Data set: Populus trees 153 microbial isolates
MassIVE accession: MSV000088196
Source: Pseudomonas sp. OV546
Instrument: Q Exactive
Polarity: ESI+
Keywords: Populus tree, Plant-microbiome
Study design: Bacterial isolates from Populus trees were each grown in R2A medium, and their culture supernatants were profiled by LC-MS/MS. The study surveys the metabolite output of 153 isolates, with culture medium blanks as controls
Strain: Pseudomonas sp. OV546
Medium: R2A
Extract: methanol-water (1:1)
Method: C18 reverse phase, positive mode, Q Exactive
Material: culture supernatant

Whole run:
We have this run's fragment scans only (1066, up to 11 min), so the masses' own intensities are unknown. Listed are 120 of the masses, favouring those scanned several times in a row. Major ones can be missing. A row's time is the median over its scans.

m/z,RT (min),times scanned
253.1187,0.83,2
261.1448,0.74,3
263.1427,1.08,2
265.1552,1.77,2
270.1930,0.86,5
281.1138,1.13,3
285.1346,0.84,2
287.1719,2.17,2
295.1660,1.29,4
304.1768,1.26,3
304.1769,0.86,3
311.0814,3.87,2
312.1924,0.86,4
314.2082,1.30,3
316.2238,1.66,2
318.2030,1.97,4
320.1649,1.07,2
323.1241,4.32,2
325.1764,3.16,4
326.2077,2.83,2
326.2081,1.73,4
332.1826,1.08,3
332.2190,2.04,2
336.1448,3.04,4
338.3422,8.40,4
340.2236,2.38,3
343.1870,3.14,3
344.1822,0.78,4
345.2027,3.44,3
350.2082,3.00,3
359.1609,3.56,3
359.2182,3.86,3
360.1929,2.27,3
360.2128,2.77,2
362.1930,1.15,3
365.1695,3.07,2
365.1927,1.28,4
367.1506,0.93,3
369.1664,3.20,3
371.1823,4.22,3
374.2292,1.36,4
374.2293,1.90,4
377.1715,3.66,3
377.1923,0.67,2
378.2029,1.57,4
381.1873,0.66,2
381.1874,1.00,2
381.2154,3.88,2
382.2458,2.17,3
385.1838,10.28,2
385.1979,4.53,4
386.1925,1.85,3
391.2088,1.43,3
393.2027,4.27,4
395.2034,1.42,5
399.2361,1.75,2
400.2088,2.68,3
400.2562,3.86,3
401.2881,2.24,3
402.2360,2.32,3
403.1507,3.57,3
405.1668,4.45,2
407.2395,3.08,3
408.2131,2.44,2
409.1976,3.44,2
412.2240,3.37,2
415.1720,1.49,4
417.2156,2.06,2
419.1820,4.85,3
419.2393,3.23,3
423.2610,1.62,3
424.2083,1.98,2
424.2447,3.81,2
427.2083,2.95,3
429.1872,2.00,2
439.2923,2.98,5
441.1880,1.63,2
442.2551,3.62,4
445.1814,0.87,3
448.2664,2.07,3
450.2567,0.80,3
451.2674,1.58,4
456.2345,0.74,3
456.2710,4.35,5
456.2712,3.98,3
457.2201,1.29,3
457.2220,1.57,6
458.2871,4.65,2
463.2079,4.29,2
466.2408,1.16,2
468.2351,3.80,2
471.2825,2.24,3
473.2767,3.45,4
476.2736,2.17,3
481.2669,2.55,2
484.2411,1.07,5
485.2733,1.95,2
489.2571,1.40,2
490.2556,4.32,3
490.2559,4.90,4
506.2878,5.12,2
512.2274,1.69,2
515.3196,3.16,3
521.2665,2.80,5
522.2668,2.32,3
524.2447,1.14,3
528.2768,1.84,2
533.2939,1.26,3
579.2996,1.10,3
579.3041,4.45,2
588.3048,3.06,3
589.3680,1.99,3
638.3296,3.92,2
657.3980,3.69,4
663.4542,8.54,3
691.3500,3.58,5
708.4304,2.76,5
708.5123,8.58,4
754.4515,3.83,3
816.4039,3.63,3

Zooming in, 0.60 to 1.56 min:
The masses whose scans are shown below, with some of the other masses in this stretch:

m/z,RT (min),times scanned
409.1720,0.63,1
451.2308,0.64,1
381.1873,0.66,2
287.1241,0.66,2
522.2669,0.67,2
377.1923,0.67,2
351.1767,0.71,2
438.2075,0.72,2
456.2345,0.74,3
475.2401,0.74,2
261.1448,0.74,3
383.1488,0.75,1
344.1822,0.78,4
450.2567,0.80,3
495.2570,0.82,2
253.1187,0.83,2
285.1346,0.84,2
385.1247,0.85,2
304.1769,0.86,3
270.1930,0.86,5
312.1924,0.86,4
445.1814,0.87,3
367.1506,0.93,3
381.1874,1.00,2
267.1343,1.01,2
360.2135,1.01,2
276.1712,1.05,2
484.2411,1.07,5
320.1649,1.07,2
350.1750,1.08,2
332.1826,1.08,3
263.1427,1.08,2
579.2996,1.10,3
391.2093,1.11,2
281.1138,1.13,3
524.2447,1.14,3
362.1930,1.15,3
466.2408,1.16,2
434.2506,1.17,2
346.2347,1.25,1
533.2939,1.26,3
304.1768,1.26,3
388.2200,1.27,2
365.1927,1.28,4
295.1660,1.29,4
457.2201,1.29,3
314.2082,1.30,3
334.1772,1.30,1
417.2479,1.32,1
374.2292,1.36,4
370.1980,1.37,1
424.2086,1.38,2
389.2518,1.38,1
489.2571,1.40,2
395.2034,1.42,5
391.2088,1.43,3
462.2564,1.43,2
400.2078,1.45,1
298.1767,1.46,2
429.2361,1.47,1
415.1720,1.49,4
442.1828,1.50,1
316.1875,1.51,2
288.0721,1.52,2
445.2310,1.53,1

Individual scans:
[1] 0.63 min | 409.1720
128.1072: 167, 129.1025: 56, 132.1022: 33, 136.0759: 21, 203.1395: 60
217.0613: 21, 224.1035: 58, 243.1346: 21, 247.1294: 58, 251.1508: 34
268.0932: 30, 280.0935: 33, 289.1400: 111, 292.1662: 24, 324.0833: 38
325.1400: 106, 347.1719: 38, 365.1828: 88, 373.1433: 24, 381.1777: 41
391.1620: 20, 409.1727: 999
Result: Ion formula probably C18H25N4O7+.
Peaks: 409.1727 = C18H25N4O7+ (precursor); 391.1620 = C18H23N4O6+ loss of H2O; 381.1777 = C17H25N4O6+ loss of CO; 365.1828 = C17H25N4O5+ loss of CO2; 347.1719 = C17H23N4O4+ loss of CH2O3; 325.1400 = C15H21N2O6+ loss of C3H4N2O; 324.0833 = C13H14N3O7+ loss of C5H11N; 292.1662 = C15H22N3O3+; 289.1400 = C12H21N2O6+; 280.0935 = C12H14N3O5+; 268.0932 = C11H14N3O5+; 251.1508 = C12H19N4O2+; 247.1294 = C10H19N2O5+; 243.1346 = C11H19N2O4+; 224.1035 = C10H14N3O3+; 217.0613 = C11H9N2O3+; 203.1395 = C9H19N2O3+; 132.1022 = C6H14NO2+; 128.1072 = C7H14NO+

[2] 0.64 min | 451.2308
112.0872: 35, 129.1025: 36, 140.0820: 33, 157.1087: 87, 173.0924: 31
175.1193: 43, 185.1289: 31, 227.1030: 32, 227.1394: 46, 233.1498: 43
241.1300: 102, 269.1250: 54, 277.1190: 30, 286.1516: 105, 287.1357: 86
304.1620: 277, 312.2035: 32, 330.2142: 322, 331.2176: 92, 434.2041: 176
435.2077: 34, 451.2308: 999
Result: Ion C20H31N6O6+, likely [M+H]+ of C20H30N6O6; structure open.
Peaks: 451.2308 = C20H31N6O6+ (precursor); 434.2041 = C20H28N5O6+ loss of NH3; 330.2142 = C14H28N5O4+; 312.2035 = C14H26N5O3+; 304.1620 = C11H22N5O5+; 287.1357 = C11H19N4O5+; 286.1516 = C11H20N5O4+; 277.1190 = C14H17N2O4+; 269.1250 = C11H17N4O4+; 241.1300 = C10H17N4O3+; 233.1498 = C10H21N2O4+; 227.1394 = C11H19N2O3+; 227.1030 = C10H15N2O4+; 185.1289 = C9H17N2O2+; 175.1193 = C6H15N4O2+; 173.0924 = C7H13N2O3+; 157.1087 = C6H13N4O+; 140.0820 = C6H10N3O+; 112.0872 = C5H10N3+
Possible structures for C20H30N6O6 [M+H]+ (probability): Arg-Glu-Phe, NC(N)=NCCCC(N)C(=O)NC(CCC(=O)O)C(=O)NC(Cc1ccccc1)C(=O)O (0.49); not listed (0.51)

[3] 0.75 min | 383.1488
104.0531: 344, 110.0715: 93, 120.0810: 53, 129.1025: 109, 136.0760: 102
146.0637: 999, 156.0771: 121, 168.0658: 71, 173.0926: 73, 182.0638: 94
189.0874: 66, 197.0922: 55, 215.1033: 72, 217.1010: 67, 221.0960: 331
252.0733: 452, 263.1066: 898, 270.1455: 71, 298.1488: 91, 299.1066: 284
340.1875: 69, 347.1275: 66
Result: Ion C14H27N2O8S+, likely [M+H]+ of C14H26N2O8S; structure open.
Peaks: 347.1275 = C14H23N2O6S+ loss of 2 H2O; 299.1066 = C13H19N2O4S+; 298.1488 = C11H24NO8+ loss of C3H3NS; 263.1066 = C10H19N2O4S+; 252.0733 = C11H12N2O5+•; 221.0960 = C8H17N2O3S+; 217.1010 = C9H17N2O2S+; 215.1033 = C9H15N2O4+; 197.0922 = C9H13N2O3+; 189.0874 = C7H13N2O4+; 182.0638 = C9H12NOS+; 173.0926 = C7H13N2O3+; 168.0658 = C8H10NO3+; 146.0637 = C6H12NOS+; 104.0531 = C4H10NS+

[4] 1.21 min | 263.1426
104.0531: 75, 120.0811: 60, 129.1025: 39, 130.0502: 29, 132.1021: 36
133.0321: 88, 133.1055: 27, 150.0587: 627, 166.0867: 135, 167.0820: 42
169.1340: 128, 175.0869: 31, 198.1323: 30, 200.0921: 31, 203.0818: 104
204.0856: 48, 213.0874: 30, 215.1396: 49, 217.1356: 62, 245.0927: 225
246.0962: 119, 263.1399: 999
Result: Fragments with one fitting formula: 169.1340 C9H17N2O+, 132.1021 C6H14NO2+.

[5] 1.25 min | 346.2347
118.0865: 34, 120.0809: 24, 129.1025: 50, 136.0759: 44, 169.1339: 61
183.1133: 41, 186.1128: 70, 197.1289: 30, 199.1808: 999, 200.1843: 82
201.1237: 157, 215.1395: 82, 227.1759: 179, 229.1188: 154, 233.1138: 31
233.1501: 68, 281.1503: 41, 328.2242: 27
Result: [M+H]+ of C16H31N3O5; a weak lead is Leu-Thr-Ile, CCC(C)C(NC(=O)C(NC(=O)C(N)CC(C)C)C(C)O)C(=O)O or something close to it.
Peaks: 233.1501 = C10H21N2O4+; 229.1188 = C10H17N2O4+; 227.1759 = C12H23N2O2+; 215.1395 = C10H19N2O3+; 201.1237 = C9H17N2O3+; 199.1808 = C11H23N2O+; 186.1128 = C9H16NO3+; 183.1133 = C9H15N2O2+; 169.1339 = C9H17N2O+

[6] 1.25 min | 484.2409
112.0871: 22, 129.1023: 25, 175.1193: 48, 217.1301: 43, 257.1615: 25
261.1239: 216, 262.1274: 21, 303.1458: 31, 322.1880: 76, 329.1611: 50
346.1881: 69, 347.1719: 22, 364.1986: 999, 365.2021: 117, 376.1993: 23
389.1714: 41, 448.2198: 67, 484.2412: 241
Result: Ion formula probably C21H34N5O8+. A better scan would help confirm this.
Peaks: 484.2412 = C21H34N5O8+ (precursor); 448.2198 = C21H30N5O6+ loss of 2 H2O; 389.1714 = C20H25N2O6+; 364.1986 = C17H26N5O4+; 346.1881 = C17H24N5O3+; 329.1611 = C16H25O7+; 322.1880 = C15H24N5O3+; 261.1239 = C14H17N2O3+; 217.1301 = C8H17N4O3+; 175.1193 = C6H15N4O2+

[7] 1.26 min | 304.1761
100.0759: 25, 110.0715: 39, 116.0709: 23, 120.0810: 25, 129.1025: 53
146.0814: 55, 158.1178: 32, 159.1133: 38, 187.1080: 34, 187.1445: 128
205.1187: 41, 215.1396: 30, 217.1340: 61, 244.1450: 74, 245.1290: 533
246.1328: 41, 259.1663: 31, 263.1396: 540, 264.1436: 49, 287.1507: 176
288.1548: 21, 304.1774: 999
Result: Ion C15H22N5O2+, likely [M+H]+ of C15H21N5O2; structure open.
Peaks: 304.1774 = C15H22N5O2+ (precursor); 287.1507 = C15H19N4O2+ loss of NH3; 245.1290 = C14H17N2O2+ loss of CH5N3; 244.1450 = C14H18N3O+ loss of CH4N2O; 217.1340 = C13H17N2O+ loss of C2H5N3O; 187.1445 = C9H19N2O2+; 159.1133 = C7H15N2O2+; 158.1178 = C8H16NO2+; 116.0709 = C5H10NO2+; 110.0715 = C5H8N3+; 100.0759 = C5H10NO+
Possible structures for C15H21N5O2 [M+H]+ (probability): N=C(N)NCCCC1NC(=O)C(Cc2ccccc2)NC1=O (0.46); not listed (0.54)

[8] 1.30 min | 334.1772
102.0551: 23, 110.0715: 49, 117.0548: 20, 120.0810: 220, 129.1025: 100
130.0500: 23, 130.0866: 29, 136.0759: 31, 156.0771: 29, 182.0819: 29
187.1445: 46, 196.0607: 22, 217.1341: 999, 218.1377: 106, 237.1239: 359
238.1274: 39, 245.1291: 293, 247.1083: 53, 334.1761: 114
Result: [M+H]+ of C17H23N3O4; a weak lead is Pro-Phe-Ala, CC(NC(=O)C(Cc1ccccc1)NC(=O)C1CCCN1)C(=O)O or something close to it. Class: Polypeptides.
Peaks: 334.1761 = C17H24N3O4+ (precursor); 247.1083 = C13H15N2O3+ loss of C4H9NO; 245.1291 = C14H17N2O2+ loss of C3H7NO2; 237.1239 = C12H17N2O3+ loss of C5H7NO; 217.1341 = C13H17N2O+; 187.1445 = C9H19N2O2+; 110.0715 = C5H8N3+
Possible structures for C17H23N3O4 [M+H]+ (probability): Pro-Phe-Ala, CC(NC(=O)C(Cc1ccccc1)NC(=O)C1CCCN1)C(=O)O (0.34); not listed (0.66)

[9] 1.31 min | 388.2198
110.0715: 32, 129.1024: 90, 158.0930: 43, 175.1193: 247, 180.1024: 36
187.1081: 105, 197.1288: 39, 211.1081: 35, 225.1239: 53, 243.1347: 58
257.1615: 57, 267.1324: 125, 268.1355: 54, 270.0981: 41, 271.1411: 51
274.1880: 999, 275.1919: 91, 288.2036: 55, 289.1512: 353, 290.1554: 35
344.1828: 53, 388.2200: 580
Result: Ion formula probably C16H30N5O6+.
Peaks: 388.2200 = C16H30N5O6+ (precursor); 344.1828 = C15H26N3O6+ loss of CH4N2; 289.1512 = C11H21N4O5+ loss of C5H9NO; 288.2036 = C12H26N5O3+; 274.1880 = C11H24N5O3+; 271.1411 = C11H19N4O4+; 270.0981 = C12H16NO6+; 267.1324 = C11H17N5O3+•; 257.1615 = C11H21N4O3+; 243.1347 = C11H19N2O4+; 225.1239 = C11H17N2O3+; 187.1081 = C8H15N2O3+; 175.1193 = C6H15N4O2+; 158.0930 = C6H12N3O2+

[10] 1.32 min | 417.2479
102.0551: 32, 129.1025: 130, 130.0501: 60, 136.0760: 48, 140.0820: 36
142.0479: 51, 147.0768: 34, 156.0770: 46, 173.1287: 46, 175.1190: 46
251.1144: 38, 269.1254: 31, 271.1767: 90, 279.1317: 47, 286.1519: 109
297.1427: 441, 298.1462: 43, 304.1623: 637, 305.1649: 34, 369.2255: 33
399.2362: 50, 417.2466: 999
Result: Ion formula probably C17H33N6O6+. A better scan would help confirm this.
Peaks: 417.2466 = C17H33N6O6+ (precursor); 399.2362 = C17H31N6O5+ loss of H2O; 369.2255 = C16H29N6O4+ loss of CH4O2; 304.1623 = C11H22N5O5+; 297.1427 = C12H19N5O4+•; 286.1519 = C11H20N5O4+; 271.1767 = C12H23N4O3+; 269.1254 = C11H17N4O4+; 175.1190 = C6H15N4O2+; 173.1287 = C8H17N2O2+; 156.0770 = C6H10N3O2+; 147.0768 = C5H11N2O3+; 140.0820 = C6H10N3O+; 130.0501 = C5H8NO3+; 102.0551 = C4H8NO2+

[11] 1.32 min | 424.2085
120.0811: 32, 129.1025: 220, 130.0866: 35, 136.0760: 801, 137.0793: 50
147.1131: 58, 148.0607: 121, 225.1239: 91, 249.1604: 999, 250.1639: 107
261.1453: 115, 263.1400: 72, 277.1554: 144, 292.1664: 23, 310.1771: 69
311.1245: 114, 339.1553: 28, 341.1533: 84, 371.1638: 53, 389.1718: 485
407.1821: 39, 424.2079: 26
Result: [M+H]+ of C20H29N3O7; a weak lead is Leu-Tyr-Glu, CC(C)CC(N)C(=O)NC(Cc1ccc(O)cc1)C(=O)NC(CCC(=O)O)C(=O)O or something close to it.
Peaks: 424.2079 = C20H30N3O7+ (precursor); 389.1718 = C20H25N2O6+ loss of H2O + NH3; 311.1245 = C14H19N2O6+; 310.1771 = C15H24N3O4+; 277.1554 = C15H21N2O3+; 263.1400 = C14H19N2O3+; 261.1453 = C11H21N2O5+; 249.1604 = C14H21N2O2+; 225.1239 = C11H17N2O3+; 148.0607 = C5H10NO4+; 147.1131 = C6H15N2O2+

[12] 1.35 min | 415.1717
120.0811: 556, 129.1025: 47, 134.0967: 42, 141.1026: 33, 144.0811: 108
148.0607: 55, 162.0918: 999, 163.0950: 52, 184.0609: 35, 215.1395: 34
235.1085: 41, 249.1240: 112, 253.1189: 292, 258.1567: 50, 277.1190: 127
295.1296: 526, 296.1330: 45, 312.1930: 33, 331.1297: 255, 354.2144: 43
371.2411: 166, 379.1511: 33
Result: Ion C18H27N2O9+, likely [M+H]+ of C18H26N2O9; structure open.
Peaks: 331.1297 = C17H19N2O5+; 295.1296 = C14H19N2O5+; 277.1190 = C14H17N2O4+; 253.1189 = C12H17N2O4+; 249.1240 = C13H17N2O3+; 235.1085 = C12H15N2O3+; 162.0918 = C10H12NO+; 148.0607 = C5H10NO4+; 144.0811 = C10H10N+; 134.0967 = C9H12N+

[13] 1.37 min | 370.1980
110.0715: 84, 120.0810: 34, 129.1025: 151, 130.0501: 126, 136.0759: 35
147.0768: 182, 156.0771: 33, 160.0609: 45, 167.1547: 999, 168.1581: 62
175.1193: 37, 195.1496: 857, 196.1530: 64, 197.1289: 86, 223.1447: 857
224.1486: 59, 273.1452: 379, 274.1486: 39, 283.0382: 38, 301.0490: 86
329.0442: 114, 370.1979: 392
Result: Ion C17H28N3O6+, likely [M+H]+ of C17H27N3O6; structure open.
Peaks: 370.1979 = C17H28N3O6+ (precursor); 273.1452 = C12H21N2O5+ loss of C5H7NO; 223.1447 = C12H19N2O2+; 197.1289 = C10H17N2O2+; 195.1496 = C11H19N2O+; 167.1547 = C10H19N2+; 160.0609 = C6H10NO4+; 147.0768 = C5H11N2O3+; 130.0501 = C5H8NO3+; 110.0715 = C5H8N3+

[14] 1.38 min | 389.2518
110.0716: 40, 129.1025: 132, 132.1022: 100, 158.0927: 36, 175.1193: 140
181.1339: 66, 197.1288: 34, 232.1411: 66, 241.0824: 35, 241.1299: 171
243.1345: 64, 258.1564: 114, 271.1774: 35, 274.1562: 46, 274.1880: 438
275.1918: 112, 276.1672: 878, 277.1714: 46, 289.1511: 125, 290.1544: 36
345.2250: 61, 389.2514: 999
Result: Ion C16H33N6O5+, likely [M+H]+ of C16H32N6O5; structure open. Class: Polypeptides.
Peaks: 389.2514 = C16H33N6O5+ (precursor); 345.2250 = C14H29N6O4+ loss of C2H4O; 289.1511 = C11H21N4O5+; 276.1672 = C10H22N5O4+; 274.1880 = C11H24N5O3+; 274.1562 = C15H20N3O2+; 258.1564 = C10H20N5O3+; 243.1345 = C11H19N2O4+; 241.1299 = C10H17N4O3+; 232.1411 = C8H18N5O3+; 181.1339 = C10H17N2O+; 175.1193 = C6H15N4O2+; 158.0927 = C6H12N3O2+; 132.1022 = C6H14NO2+; 110.0716 = C5H8N3+

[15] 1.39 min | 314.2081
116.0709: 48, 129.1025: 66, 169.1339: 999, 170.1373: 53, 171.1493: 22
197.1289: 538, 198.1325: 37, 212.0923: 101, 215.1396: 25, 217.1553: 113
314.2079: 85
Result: Likely Pro-Val-Val, CC(C)C(NC(=O)C(NC(=O)C1CCCN1)C(C)C)C(=O)O or a close isomer (C15H27N3O4, [M+H]+). Class: Polypeptides.
Peaks: 314.2079 = C15H28N3O4+ (precursor); 217.1553 = C10H21N2O3+ loss of C5H7NO; 212.0923 = C10H14NO4+; 197.1289 = C10H17N2O2+; 169.1339 = C9H17N2O+; 116.0709 = C5H10NO2+

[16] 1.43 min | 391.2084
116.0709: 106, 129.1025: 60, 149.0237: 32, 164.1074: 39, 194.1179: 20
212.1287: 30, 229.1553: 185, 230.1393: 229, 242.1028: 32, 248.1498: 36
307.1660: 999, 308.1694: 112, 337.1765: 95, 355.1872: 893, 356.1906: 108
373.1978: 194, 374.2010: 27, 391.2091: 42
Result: Ion formula probably C17H31N2O8+.
Peaks: 391.2091 = C17H31N2O8+ (precursor); 373.1978 = C17H29N2O7+ loss of H2O; 355.1872 = C17H27N2O6+ loss of 2 H2O; 337.1765 = C17H25N2O5+ loss of 3 H2O; 307.1660 = C16H23N2O4+; 230.1393 = C11H20NO4+; 229.1553 = C11H21N2O3+; 116.0709 = C5H10NO2+

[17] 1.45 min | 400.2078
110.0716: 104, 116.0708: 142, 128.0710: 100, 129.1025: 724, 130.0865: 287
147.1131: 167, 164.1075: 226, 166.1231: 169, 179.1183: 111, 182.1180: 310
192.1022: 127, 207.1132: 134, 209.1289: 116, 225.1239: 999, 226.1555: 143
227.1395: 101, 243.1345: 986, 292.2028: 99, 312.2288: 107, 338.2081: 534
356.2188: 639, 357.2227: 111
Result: Candidate ion formulas, none certain: C18H30N3O7+, score 0.58. If right, neutral C18H29N3O7, [M+H]+. If C18H30N3O7+: assigned ions: 356.2188 C17H30N3O5+, 338.2081 C17H28N3O4+, 312.2288 C16H30N3O3+, 292.2028 C16H26N3O2+, 243.1345 C11H19N2O4+, 227.1395 C11H19N2O3+, 226.1555 C11H20N3O2+, 225.1239 C11H17N2O3+, 209.1289 C11H17N2O2+, 207.1132 C11H15N2O2+, 192.1022 C11H14NO2+, 182.1180 C10H16NO2+, 179.1183 C10H15N2O+, 166.1231 C10H16NO+, 164.1075 C10H14NO+, 147.1131 C6H15N2O2+, 130.0865 C6H12NO2+, 128.0710 C6H10NO2+, 116.0708 C5H10NO2+, 110.0716 C5H8N3+. Precursor loses CO2 to 356.2188.

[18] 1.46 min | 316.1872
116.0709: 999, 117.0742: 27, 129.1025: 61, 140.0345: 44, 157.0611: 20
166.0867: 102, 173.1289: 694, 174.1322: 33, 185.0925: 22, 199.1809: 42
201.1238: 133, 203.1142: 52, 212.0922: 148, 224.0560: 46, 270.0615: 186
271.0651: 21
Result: [M+H]+ of C14H25N3O5; a weak lead is Leu-Ser-Pro, CC(C)CC(N)C(=O)NC(CO)C(=O)N1CCCC1C(=O)O or something close to it. Class: Carboxylic acids and derivatives.
Peaks: 212.0922 = C10H14NO4+; 201.1238 = C9H17N2O3+; 199.1809 = C11H23N2O+; 173.1289 = C8H17N2O2+; 166.0867 = C9H12NO2+; 140.0345 = C6H6NO3+; 116.0709 = C5H10NO2+

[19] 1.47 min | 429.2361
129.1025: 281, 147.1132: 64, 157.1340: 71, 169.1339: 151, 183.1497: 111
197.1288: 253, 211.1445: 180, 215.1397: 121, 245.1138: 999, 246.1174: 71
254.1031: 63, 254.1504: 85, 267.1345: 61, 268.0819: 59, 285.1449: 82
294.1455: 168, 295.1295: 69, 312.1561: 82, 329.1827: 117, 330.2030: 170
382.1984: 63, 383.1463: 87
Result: Ion C19H33N4O7+, likely [M+H]+ of C19H32N4O7; structure open.
Peaks: 382.1984 = C18H28N3O6+ loss of CH5NO; 330.2030 = C15H28N3O5+ loss of C4H5NO2; 329.1827 = C14H25N4O5+; 312.1561 = C14H22N3O5+; 295.1295 = C14H19N2O5+; 294.1455 = C14H20N3O4+; 285.1449 = C13H21N2O5+; 268.0819 = C12H14NO6+; 267.1345 = C13H19N2O4+; 254.1504 = C12H20N3O3+; 254.1031 = C12H16NO5+; 245.1138 = C10H17N2O5+; 215.1397 = C10H19N2O3+; 211.1445 = C11H19N2O2+; 197.1288 = C10H17N2O2+; 183.1497 = C10H19N2O+; 169.1339 = C9H17N2O+; 157.1340 = C8H17N2O+; 147.1132 = C6H15N2O2+

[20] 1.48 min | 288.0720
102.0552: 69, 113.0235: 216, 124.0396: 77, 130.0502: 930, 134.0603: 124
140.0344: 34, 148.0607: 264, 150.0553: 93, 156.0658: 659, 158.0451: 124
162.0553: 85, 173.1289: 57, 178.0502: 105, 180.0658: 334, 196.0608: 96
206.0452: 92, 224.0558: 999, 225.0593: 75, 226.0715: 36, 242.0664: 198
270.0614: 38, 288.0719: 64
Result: Ion C11H14NO8+, likely [M+H]+ of C11H13NO8; structure open.
Peaks: 288.0719 = C11H14NO8+ (precursor); 242.0664 = C10H12NO6+ loss of CH2O2; 224.0558 = C10H10NO5+ loss of CH2O2 + H2O; 206.0452 = C10H8NO4+; 196.0608 = C9H10NO4+ loss of C2H4O4; 180.0658 = C9H10NO3+; 178.0502 = C9H8NO3+; 162.0553 = C9H8NO2+; 158.0451 = C6H8NO4+; 156.0658 = C7H10NO3+; 150.0553 = C8H8NO2+; 148.0607 = C5H10NO4+; 134.0603 = C8H8NO+; 130.0502 = C5H8NO3+; 124.0396 = C6H6NO2+; 113.0235 = C5H5O3+; 102.0552 = C4H8NO2+

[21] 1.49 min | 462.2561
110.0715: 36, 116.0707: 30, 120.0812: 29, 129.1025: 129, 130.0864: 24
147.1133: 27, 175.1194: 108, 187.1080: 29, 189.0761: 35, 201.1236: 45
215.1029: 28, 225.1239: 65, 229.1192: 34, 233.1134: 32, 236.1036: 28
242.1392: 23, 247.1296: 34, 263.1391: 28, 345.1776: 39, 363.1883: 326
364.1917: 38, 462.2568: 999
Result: Ion formula probably C19H36N5O8+. This ion alone may not settle the call.
Peaks: 462.2568 = C19H36N5O8+ (precursor); 363.1883 = C14H27N4O7+ loss of C5H9NO; 345.1776 = C14H25N4O6+; 247.1296 = C10H19N2O5+; 242.1392 = C12H20NO4+; 236.1036 = C11H14N3O3+; 233.1134 = C9H17N2O5+; 229.1192 = C10H17N2O4+; 225.1239 = C11H17N2O3+; 215.1029 = C9H15N2O4+; 201.1236 = C9H17N2O3+; 189.0761 = C8H13O5+; 187.1080 = C8H15N2O3+; 175.1194 = C6H15N4O2+; 147.1133 = C6H15N2O2+; 130.0864 = C6H12NO2+; 116.0707 = C5H10NO2+; 110.0715 = C5H8N3+

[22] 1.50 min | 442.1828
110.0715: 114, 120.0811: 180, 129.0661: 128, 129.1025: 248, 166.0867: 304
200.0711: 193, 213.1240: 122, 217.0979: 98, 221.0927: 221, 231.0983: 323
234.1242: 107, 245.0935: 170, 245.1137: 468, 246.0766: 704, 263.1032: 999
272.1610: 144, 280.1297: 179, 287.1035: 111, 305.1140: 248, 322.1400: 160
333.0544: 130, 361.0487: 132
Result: Ion formula probably C19H28N3O9+.
Peaks: 322.1400 = C15H20N3O5+; 305.1140 = C15H17N2O5+; 280.1297 = C13H18N3O4+; 272.1610 = C12H22N3O4+; 263.1032 = C13H15N2O4+; 246.0766 = C13H12NO4+; 245.1137 = C10H17N2O5+; 234.1242 = C12H16N3O2+; 231.0983 = C9H15N2O5+; 221.0927 = C11H13N2O3+; 217.0979 = C12H13N2O2+; 213.1240 = C10H17N2O3+; 200.0711 = C12H10NO2+; 166.0867 = C9H12NO2+; 129.0661 = C5H9N2O2+; 110.0715 = C5H8N3+

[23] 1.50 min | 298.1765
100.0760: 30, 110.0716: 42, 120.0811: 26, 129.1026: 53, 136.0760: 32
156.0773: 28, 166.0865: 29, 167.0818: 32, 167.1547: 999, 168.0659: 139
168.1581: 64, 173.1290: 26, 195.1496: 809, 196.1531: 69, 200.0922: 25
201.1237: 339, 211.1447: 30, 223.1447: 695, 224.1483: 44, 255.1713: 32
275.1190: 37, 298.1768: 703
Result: Ion formula probably C14H24N3O4+.
Peaks: 298.1768 = C14H24N3O4+ (precursor); 223.1447 = C12H19N2O2+ loss of C2H5NO2; 201.1237 = C9H17N2O3+ loss of C5H7NO; 195.1496 = C11H19N2O+; 168.0659 = C8H10NO3+; 167.1547 = C10H19N2+; 110.0716 = C5H8N3+

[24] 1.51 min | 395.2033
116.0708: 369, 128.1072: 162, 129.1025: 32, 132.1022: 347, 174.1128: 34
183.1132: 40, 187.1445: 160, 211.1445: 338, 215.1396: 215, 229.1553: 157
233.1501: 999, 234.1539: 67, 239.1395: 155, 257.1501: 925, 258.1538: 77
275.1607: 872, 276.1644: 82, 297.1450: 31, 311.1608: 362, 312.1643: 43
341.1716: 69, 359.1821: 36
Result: Ion formula probably C16H31N2O9+.
Peaks: 341.1716 = C16H25N2O6+ loss of 3 H2O; 311.1608 = C15H23N2O5+; 275.1607 = C12H23N2O5+; 257.1501 = C12H21N2O4+; 233.1501 = C10H21N2O4+; 229.1553 = C11H21N2O3+; 215.1396 = C10H19N2O3+; 211.1445 = C11H19N2O2+; 187.1445 = C9H19N2O2+; 183.1132 = C9H15N2O2+; 132.1022 = C6H14NO2+; 128.1072 = C7H14NO+; 116.0708 = C5H10NO2+

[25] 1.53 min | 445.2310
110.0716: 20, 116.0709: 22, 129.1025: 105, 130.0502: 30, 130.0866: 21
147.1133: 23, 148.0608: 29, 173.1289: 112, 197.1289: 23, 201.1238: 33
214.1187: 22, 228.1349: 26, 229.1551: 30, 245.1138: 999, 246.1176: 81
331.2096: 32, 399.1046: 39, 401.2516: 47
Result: Ion C19H33N4O8+, likely [M+H]+ of C19H32N4O8; structure open.
Peaks: 245.1138 = C10H17N2O5+; 173.1289 = C8H17N2O2+

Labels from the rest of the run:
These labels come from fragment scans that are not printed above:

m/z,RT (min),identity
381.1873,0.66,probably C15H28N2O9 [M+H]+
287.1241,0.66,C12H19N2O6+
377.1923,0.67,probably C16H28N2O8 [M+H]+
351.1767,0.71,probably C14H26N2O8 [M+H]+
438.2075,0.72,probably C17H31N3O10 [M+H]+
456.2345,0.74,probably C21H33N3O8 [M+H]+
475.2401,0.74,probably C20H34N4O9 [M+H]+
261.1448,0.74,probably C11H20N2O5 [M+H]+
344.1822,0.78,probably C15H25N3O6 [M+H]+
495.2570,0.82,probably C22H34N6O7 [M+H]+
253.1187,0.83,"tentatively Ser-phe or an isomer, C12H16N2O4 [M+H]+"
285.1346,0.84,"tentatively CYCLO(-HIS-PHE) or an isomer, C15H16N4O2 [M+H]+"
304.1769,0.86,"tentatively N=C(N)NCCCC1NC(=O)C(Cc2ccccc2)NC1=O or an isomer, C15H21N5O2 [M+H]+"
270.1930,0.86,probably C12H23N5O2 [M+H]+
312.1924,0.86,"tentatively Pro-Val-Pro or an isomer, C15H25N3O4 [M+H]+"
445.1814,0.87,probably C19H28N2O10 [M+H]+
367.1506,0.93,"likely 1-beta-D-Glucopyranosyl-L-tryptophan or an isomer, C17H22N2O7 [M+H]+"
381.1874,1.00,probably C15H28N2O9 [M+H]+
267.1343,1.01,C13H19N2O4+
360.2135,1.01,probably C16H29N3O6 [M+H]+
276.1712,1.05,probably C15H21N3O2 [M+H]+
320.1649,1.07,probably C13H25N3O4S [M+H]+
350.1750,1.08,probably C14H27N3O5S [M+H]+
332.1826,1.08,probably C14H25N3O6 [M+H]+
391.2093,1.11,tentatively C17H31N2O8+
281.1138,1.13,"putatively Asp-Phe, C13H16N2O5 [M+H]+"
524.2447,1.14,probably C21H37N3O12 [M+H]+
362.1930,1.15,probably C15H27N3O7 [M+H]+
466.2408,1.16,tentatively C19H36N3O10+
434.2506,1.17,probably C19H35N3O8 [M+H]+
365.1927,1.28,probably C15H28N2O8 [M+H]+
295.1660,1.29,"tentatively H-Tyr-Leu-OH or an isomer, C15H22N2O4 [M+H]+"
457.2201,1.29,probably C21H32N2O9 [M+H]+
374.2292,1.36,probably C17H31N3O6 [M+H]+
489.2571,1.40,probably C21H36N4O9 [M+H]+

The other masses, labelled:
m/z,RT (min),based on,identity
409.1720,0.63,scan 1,tentatively C18H25N4O7+
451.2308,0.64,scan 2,probably C20H30N6O6 [M+H]+
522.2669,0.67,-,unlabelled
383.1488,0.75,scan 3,probably C14H26N2O8S [M+H]+
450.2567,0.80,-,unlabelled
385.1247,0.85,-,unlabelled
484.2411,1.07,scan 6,tentatively C21H34N5O8+
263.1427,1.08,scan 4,unlabelled
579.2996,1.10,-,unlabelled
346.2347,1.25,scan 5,"tentatively Leu-Thr-Ile or an isomer, C16H31N3O5 [M+H]+"
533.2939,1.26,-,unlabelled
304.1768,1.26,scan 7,probably C15H21N5O2 [M+H]+
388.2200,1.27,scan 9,tentatively C16H30N5O6+
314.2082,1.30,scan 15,"likely Pro-Val-Val or an isomer, C15H27N3O4 [M+H]+"
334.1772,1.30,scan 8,"tentatively Pro-Phe-Ala or an isomer, C17H23N3O4 [M+H]+"
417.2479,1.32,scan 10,tentatively C17H33N6O6+
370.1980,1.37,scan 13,probably C17H27N3O6 [M+H]+
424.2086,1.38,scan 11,"tentatively Leu-Tyr-Glu or an isomer, C20H29N3O7 [M+H]+"
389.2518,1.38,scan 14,probably C16H32N6O5 [M+H]+
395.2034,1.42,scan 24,tentatively C16H31N2O9+
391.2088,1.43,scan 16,tentatively C17H31N2O8+
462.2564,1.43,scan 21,tentatively C19H36N5O8+
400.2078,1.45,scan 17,unlabelled
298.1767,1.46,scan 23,tentatively C14H24N3O4+
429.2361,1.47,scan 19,probably C19H32N4O7 [M+H]+
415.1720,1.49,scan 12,probably C18H26N2O9 [M+H]+
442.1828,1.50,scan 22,tentatively C19H28N3O9+
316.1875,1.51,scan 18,"tentatively Leu-Ser-Pro or an isomer, C14H25N3O5 [M+H]+"
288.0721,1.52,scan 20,probably C11H13NO8 [M+H]+
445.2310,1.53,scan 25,probably C19H32N4O8 [M+H]+